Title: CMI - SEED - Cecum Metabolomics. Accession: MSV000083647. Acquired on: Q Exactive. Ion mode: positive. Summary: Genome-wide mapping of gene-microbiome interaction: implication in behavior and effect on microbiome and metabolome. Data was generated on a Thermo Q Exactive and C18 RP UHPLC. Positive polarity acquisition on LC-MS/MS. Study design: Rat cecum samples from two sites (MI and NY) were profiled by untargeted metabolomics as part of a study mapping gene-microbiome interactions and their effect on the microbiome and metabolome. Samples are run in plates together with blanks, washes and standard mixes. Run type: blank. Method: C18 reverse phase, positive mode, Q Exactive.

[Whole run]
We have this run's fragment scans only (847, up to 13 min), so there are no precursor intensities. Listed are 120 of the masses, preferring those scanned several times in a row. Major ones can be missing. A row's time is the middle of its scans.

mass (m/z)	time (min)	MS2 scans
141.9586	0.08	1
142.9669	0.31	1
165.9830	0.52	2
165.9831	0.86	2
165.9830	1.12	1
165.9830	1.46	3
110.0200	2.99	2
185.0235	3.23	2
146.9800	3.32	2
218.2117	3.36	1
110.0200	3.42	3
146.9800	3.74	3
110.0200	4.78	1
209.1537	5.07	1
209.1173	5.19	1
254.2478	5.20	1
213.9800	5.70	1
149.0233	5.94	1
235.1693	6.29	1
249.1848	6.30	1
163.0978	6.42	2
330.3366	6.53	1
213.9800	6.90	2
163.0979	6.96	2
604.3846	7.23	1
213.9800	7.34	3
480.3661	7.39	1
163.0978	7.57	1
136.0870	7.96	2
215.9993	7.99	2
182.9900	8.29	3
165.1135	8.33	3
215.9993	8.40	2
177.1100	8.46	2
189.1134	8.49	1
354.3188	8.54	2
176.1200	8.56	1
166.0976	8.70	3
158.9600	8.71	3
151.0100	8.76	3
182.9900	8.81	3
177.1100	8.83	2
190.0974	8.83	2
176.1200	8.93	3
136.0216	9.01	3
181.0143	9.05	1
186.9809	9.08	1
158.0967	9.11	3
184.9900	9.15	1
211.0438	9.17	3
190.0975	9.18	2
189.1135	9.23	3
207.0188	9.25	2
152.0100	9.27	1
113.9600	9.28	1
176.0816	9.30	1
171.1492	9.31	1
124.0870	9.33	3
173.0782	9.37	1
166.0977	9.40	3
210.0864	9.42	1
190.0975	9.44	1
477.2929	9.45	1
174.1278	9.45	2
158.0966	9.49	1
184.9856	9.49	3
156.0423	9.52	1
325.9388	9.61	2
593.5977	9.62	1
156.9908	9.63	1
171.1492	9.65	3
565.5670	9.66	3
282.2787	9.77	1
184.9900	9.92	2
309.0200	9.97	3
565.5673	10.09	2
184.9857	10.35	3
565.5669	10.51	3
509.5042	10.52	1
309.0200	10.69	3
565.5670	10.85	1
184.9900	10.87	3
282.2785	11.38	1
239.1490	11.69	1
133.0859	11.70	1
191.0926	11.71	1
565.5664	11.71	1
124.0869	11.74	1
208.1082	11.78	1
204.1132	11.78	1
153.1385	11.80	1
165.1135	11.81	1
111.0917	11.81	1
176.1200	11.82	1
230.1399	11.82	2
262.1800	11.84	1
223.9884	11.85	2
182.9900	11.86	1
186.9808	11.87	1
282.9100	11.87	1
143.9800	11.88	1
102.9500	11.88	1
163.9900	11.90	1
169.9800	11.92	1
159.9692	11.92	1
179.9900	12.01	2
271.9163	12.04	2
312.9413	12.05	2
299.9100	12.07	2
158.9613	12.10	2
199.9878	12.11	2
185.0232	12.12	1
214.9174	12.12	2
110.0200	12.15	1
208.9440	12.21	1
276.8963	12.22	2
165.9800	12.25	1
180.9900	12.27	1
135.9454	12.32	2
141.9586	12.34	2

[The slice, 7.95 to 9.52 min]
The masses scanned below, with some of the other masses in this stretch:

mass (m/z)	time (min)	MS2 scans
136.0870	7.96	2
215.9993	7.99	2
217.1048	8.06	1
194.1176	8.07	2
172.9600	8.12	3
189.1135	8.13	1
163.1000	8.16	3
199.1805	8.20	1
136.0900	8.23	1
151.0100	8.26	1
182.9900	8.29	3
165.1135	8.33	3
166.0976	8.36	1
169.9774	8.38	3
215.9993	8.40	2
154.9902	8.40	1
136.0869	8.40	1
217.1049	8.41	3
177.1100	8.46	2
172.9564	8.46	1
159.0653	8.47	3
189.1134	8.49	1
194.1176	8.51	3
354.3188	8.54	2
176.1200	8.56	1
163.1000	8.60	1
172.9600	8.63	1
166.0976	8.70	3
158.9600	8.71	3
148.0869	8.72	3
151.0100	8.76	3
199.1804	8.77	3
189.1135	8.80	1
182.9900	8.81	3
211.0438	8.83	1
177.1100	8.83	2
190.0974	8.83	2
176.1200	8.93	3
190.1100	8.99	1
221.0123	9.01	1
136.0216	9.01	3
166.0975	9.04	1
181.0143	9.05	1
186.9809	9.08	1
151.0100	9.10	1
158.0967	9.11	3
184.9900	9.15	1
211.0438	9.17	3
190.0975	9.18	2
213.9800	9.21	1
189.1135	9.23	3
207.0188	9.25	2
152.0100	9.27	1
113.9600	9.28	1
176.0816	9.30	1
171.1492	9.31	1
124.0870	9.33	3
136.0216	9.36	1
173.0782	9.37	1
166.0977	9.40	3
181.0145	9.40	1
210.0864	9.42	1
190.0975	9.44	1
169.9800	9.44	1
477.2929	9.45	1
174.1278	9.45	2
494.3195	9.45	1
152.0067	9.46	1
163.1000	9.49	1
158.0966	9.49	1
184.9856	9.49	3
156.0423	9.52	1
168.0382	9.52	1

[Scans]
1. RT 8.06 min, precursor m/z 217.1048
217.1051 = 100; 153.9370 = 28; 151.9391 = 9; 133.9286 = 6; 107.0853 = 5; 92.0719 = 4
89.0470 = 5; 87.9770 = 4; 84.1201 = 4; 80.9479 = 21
Likely inorganic or metal-containing ion. A better scan would help confirm this.

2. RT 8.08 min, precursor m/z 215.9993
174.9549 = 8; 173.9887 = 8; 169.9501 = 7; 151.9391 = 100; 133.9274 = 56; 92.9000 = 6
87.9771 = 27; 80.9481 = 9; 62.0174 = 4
Likely inorganic or metal-containing ion.

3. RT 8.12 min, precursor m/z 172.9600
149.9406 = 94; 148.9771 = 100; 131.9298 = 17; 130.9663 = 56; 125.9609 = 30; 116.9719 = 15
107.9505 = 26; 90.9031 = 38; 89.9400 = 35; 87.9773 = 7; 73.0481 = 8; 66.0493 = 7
Likely inorganic or metal-containing ion.

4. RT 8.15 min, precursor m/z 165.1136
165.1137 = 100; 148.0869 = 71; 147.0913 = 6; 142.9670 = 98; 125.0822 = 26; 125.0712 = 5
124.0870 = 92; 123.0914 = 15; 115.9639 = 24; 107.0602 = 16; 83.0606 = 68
Best ion formula, uncertain: C8H13N4+.
Peak formulas, by exact mass:
  83.0606: C4H7N2+
  107.0602: C6H7N2+
  123.0914: C7H11N2+
  124.0870: C6H10N3+
  125.0822: C5H9N4+
  148.0869: C8H10N3+
  165.1137: precursor

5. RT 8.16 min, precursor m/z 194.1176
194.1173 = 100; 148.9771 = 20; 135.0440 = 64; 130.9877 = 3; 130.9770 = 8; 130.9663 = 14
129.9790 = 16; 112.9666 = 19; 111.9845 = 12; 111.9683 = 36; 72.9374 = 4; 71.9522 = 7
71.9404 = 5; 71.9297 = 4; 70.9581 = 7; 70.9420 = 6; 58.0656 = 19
C11H16NO2+; most likely C11H16NO2 as [M]+. No structure assigned.

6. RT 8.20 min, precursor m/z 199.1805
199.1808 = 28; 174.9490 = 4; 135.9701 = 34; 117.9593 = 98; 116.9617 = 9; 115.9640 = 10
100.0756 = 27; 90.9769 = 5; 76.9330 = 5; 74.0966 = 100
C11H23N2O+; most likely C11H22N2O as [M+H]+. No structure assigned.

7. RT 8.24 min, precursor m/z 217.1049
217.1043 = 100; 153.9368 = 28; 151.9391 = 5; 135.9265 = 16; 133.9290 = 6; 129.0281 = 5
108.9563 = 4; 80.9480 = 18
Likely inorganic or metal-containing ion.

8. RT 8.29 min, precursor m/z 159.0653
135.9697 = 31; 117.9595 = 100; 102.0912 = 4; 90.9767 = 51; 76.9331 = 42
Likely inorganic or metal-containing ion.

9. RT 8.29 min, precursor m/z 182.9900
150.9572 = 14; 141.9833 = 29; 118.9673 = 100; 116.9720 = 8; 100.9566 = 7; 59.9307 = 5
Likely inorganic or metal-containing ion.

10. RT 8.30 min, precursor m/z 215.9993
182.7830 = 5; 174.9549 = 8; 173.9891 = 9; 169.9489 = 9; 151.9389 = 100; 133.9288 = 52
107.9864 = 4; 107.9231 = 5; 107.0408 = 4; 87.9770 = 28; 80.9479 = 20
Likely inorganic or metal-containing ion.

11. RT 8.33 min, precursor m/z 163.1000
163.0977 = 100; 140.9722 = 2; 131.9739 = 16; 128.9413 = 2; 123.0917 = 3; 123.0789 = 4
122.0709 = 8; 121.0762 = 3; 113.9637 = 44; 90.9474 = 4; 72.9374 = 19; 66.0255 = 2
Unknown.

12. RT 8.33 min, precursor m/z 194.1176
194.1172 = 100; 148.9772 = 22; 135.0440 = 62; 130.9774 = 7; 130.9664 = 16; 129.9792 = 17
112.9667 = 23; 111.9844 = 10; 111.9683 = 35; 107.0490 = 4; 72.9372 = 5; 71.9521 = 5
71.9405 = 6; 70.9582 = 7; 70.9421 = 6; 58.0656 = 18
C11H16NO2+; most likely C11H16NO2 as [M]+. No structure assigned.

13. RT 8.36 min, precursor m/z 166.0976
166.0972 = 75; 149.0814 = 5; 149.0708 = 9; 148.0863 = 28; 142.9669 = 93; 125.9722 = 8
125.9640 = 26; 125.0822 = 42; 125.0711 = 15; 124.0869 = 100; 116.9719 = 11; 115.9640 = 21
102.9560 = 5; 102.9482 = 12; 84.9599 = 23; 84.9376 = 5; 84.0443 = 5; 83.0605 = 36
C8H12N3O+; most likely C8H11N3O as [M+H]+. No structure assigned.

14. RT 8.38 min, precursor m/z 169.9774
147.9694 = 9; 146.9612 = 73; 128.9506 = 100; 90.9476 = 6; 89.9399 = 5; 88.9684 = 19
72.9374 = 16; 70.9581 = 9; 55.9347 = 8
Likely inorganic or metal-containing ion.

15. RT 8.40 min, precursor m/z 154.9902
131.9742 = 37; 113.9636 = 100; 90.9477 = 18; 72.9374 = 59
Likely inorganic or metal-containing ion.

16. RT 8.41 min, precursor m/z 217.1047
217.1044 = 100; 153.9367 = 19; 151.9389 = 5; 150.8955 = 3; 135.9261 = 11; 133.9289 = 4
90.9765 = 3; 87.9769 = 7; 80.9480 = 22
Likely inorganic or metal-containing ion.

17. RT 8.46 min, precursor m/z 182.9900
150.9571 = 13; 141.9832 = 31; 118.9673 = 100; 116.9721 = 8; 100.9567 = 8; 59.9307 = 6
Likely inorganic or metal-containing ion.

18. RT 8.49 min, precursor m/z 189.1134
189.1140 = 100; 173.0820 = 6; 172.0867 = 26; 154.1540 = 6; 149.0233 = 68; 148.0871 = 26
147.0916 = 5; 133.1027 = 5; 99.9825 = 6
The ion is C10H13N4+.

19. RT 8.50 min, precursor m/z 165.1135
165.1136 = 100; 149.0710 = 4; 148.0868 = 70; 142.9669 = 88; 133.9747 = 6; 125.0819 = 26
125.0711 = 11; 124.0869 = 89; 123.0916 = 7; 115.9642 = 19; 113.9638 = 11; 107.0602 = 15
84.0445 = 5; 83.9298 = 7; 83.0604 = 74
Best ion formula, uncertain: C8H13N4+.
Peak formulas, by exact mass:
  83.0604: C4H7N2+
  107.0602: C6H7N2+
  123.0916: C7H11N2+
  124.0869: C6H10N3+
  125.0819: C5H9N4+
  148.0868: C8H10N3+
  165.1136: precursor

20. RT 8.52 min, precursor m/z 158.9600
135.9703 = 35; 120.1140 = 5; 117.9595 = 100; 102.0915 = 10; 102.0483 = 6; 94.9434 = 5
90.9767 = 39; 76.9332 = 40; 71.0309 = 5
Likely inorganic or metal-containing ion.

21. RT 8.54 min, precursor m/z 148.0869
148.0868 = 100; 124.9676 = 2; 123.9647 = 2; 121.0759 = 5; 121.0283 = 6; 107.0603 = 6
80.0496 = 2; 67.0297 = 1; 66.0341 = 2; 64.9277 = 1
The ion is C8H10N3+.
Peak formulas, by exact mass:
  66.0341: C4H4N+
  67.0297: C3H3N2+
  80.0496: C5H6N+
  107.0603: C6H7N2+
  121.0759: C7H9N2+
  148.0868: precursor

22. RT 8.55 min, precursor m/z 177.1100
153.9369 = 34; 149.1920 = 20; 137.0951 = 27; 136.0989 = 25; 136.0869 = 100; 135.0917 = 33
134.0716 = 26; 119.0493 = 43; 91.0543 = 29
No confident match or formula.

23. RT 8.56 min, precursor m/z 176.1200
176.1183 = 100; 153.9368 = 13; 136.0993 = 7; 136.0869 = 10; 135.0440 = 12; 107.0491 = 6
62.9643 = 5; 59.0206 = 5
C10H14N3+; most likely C10H13N3 as [M+H]+. No structure assigned.

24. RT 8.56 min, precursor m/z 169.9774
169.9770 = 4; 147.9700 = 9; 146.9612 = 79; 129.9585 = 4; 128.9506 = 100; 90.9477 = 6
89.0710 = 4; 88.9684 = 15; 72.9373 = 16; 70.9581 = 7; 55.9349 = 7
Likely inorganic or metal-containing ion.

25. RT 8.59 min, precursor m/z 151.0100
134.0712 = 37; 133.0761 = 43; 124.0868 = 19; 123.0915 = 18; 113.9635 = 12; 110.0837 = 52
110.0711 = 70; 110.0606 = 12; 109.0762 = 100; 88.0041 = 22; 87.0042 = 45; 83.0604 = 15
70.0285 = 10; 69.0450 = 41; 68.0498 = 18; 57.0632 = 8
Unknown.

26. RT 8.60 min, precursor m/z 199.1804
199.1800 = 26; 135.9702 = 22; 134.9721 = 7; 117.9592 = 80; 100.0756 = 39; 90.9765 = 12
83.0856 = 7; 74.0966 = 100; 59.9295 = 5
C11H23N2O+; most likely C11H22N2O as [M+H]+. No structure assigned. Class: Organic carbonic acids and derivatives.
Candidates for C11H22N2O [M+H]+, with the chance of each:
  3-cyclohexyl-1,1-diethylurea, CCN(CC)C(=O)NC1CCCCC1: 49%
  something else: 51%
Peak formulas, by exact mass:
  74.0966: C4H12N+
  83.0856: C6H11+
  100.0756: C5H10NO+
  199.1800: precursor

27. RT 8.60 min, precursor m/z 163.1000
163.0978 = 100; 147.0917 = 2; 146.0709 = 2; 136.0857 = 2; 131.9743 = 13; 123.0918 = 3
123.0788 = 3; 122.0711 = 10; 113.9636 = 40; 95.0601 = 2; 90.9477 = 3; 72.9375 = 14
No confident match or formula.

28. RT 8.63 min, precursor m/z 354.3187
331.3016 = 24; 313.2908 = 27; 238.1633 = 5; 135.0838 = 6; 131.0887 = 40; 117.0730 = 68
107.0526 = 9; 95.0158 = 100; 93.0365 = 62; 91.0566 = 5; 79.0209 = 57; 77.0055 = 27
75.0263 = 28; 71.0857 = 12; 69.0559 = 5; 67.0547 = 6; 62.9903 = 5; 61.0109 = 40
Not annotated.

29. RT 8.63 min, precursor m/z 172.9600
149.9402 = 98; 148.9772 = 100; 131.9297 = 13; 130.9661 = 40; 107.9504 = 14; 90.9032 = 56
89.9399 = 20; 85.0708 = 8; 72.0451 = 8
Likely inorganic or metal-containing ion.

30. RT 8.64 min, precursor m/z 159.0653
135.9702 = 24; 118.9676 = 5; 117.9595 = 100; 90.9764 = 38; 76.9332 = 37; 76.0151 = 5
Likely inorganic or metal-containing ion.

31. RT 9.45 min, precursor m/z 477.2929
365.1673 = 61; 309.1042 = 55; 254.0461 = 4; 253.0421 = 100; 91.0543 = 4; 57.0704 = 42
Best ion formula, uncertain: C28H43FO3P+.
Candidates for C28H42FO3P [M+H]+, with the chance of each:
  CC(C)(C)c1ccc(OP(=O)(F)Oc2ccc(C(C)(C)C)cc2C(C)(C)C)c(C(C)(C)C)c1: 49%
  something else: 51%
Peak formulas, by exact mass:
  57.0704: C4H9+
  91.0543: C7H7+
  309.1042: C16H19FO3P+
  365.1673: C20H27FO3P+

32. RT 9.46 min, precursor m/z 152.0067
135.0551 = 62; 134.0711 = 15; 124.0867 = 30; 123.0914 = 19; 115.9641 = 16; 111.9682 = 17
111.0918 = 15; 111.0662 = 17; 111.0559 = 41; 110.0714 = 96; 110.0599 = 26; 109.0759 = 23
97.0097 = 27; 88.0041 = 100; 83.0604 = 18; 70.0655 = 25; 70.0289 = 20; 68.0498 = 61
No annotation.

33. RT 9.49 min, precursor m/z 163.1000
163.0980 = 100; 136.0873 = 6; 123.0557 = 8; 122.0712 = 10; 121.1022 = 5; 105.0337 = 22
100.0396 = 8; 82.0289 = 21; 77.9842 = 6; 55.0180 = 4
No annotation.

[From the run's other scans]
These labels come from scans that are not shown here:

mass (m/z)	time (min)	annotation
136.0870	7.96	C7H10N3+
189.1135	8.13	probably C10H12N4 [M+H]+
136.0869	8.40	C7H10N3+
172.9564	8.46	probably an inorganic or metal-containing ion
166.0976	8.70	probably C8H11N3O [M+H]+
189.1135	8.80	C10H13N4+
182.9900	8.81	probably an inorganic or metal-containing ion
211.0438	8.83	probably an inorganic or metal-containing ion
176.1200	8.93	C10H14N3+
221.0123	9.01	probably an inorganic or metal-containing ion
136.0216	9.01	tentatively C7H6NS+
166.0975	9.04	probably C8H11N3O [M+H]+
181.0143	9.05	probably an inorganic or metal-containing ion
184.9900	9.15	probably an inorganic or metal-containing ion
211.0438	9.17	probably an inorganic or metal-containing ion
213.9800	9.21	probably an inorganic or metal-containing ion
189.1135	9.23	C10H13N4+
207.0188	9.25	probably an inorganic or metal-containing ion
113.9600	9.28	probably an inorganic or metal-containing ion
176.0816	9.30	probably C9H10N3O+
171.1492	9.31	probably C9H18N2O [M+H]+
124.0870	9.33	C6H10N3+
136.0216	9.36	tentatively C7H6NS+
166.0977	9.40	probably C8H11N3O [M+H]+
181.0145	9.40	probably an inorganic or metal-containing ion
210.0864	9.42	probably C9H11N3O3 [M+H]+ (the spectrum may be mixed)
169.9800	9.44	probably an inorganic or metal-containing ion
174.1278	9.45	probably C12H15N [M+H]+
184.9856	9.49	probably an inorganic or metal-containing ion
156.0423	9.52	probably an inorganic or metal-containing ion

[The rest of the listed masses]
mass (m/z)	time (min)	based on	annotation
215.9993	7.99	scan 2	probably an inorganic or metal-containing ion
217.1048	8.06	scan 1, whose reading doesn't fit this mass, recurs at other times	no label (perhaps background, or a peak's tail)
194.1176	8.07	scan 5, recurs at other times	probably C11H16NO2 [M]+ (perhaps background, or a peak's tail)
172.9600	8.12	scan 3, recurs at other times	probably an inorganic or metal-containing ion (perhaps background, or a peak's tail)
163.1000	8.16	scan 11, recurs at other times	no label (perhaps background, or a peak's tail)
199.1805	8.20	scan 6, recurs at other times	probably C11H22N2O [M+H]+ (perhaps background, or a peak's tail)
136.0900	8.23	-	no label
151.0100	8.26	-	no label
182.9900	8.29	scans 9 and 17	probably an inorganic or metal-containing ion
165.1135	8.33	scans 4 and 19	tentatively C8H13N4+
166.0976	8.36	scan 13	probably C8H11N3O [M+H]+
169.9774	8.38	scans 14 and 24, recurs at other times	probably an inorganic or metal-containing ion (perhaps background, or a peak's tail)
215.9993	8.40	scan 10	probably an inorganic or metal-containing ion
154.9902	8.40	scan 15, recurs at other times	probably an inorganic or metal-containing ion (perhaps background, or a peak's tail)
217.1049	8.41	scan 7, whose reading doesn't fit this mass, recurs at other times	no label (perhaps background, or a peak's tail)
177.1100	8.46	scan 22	no label
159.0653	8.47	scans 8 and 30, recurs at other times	probably an inorganic or metal-containing ion (perhaps background, or a peak's tail)
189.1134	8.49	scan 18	probably C10H13N4+
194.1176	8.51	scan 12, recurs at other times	probably C11H16NO2 [M]+ (perhaps background, or a peak's tail)
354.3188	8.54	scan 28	no label
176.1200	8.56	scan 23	probably C10H13N3 [M+H]+
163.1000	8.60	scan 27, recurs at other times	no label (perhaps background, or a peak's tail)
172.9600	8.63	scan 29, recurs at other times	probably an inorganic or metal-containing ion (perhaps background, or a peak's tail)
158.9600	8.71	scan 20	probably an inorganic or metal-containing ion
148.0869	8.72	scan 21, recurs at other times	C8H10N3+ (perhaps background, or a peak's tail)
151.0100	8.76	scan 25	no label
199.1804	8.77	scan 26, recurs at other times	probably C11H22N2O [M+H]+ (perhaps background, or a peak's tail)
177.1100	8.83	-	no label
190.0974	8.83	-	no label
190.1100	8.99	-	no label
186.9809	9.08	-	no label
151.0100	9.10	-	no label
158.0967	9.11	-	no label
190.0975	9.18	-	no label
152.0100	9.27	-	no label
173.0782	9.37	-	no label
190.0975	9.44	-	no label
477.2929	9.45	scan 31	tentatively C28H43FO3P+
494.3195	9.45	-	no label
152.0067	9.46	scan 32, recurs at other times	no label (perhaps background, or a peak's tail)
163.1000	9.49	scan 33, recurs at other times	no label (perhaps background, or a peak's tail)
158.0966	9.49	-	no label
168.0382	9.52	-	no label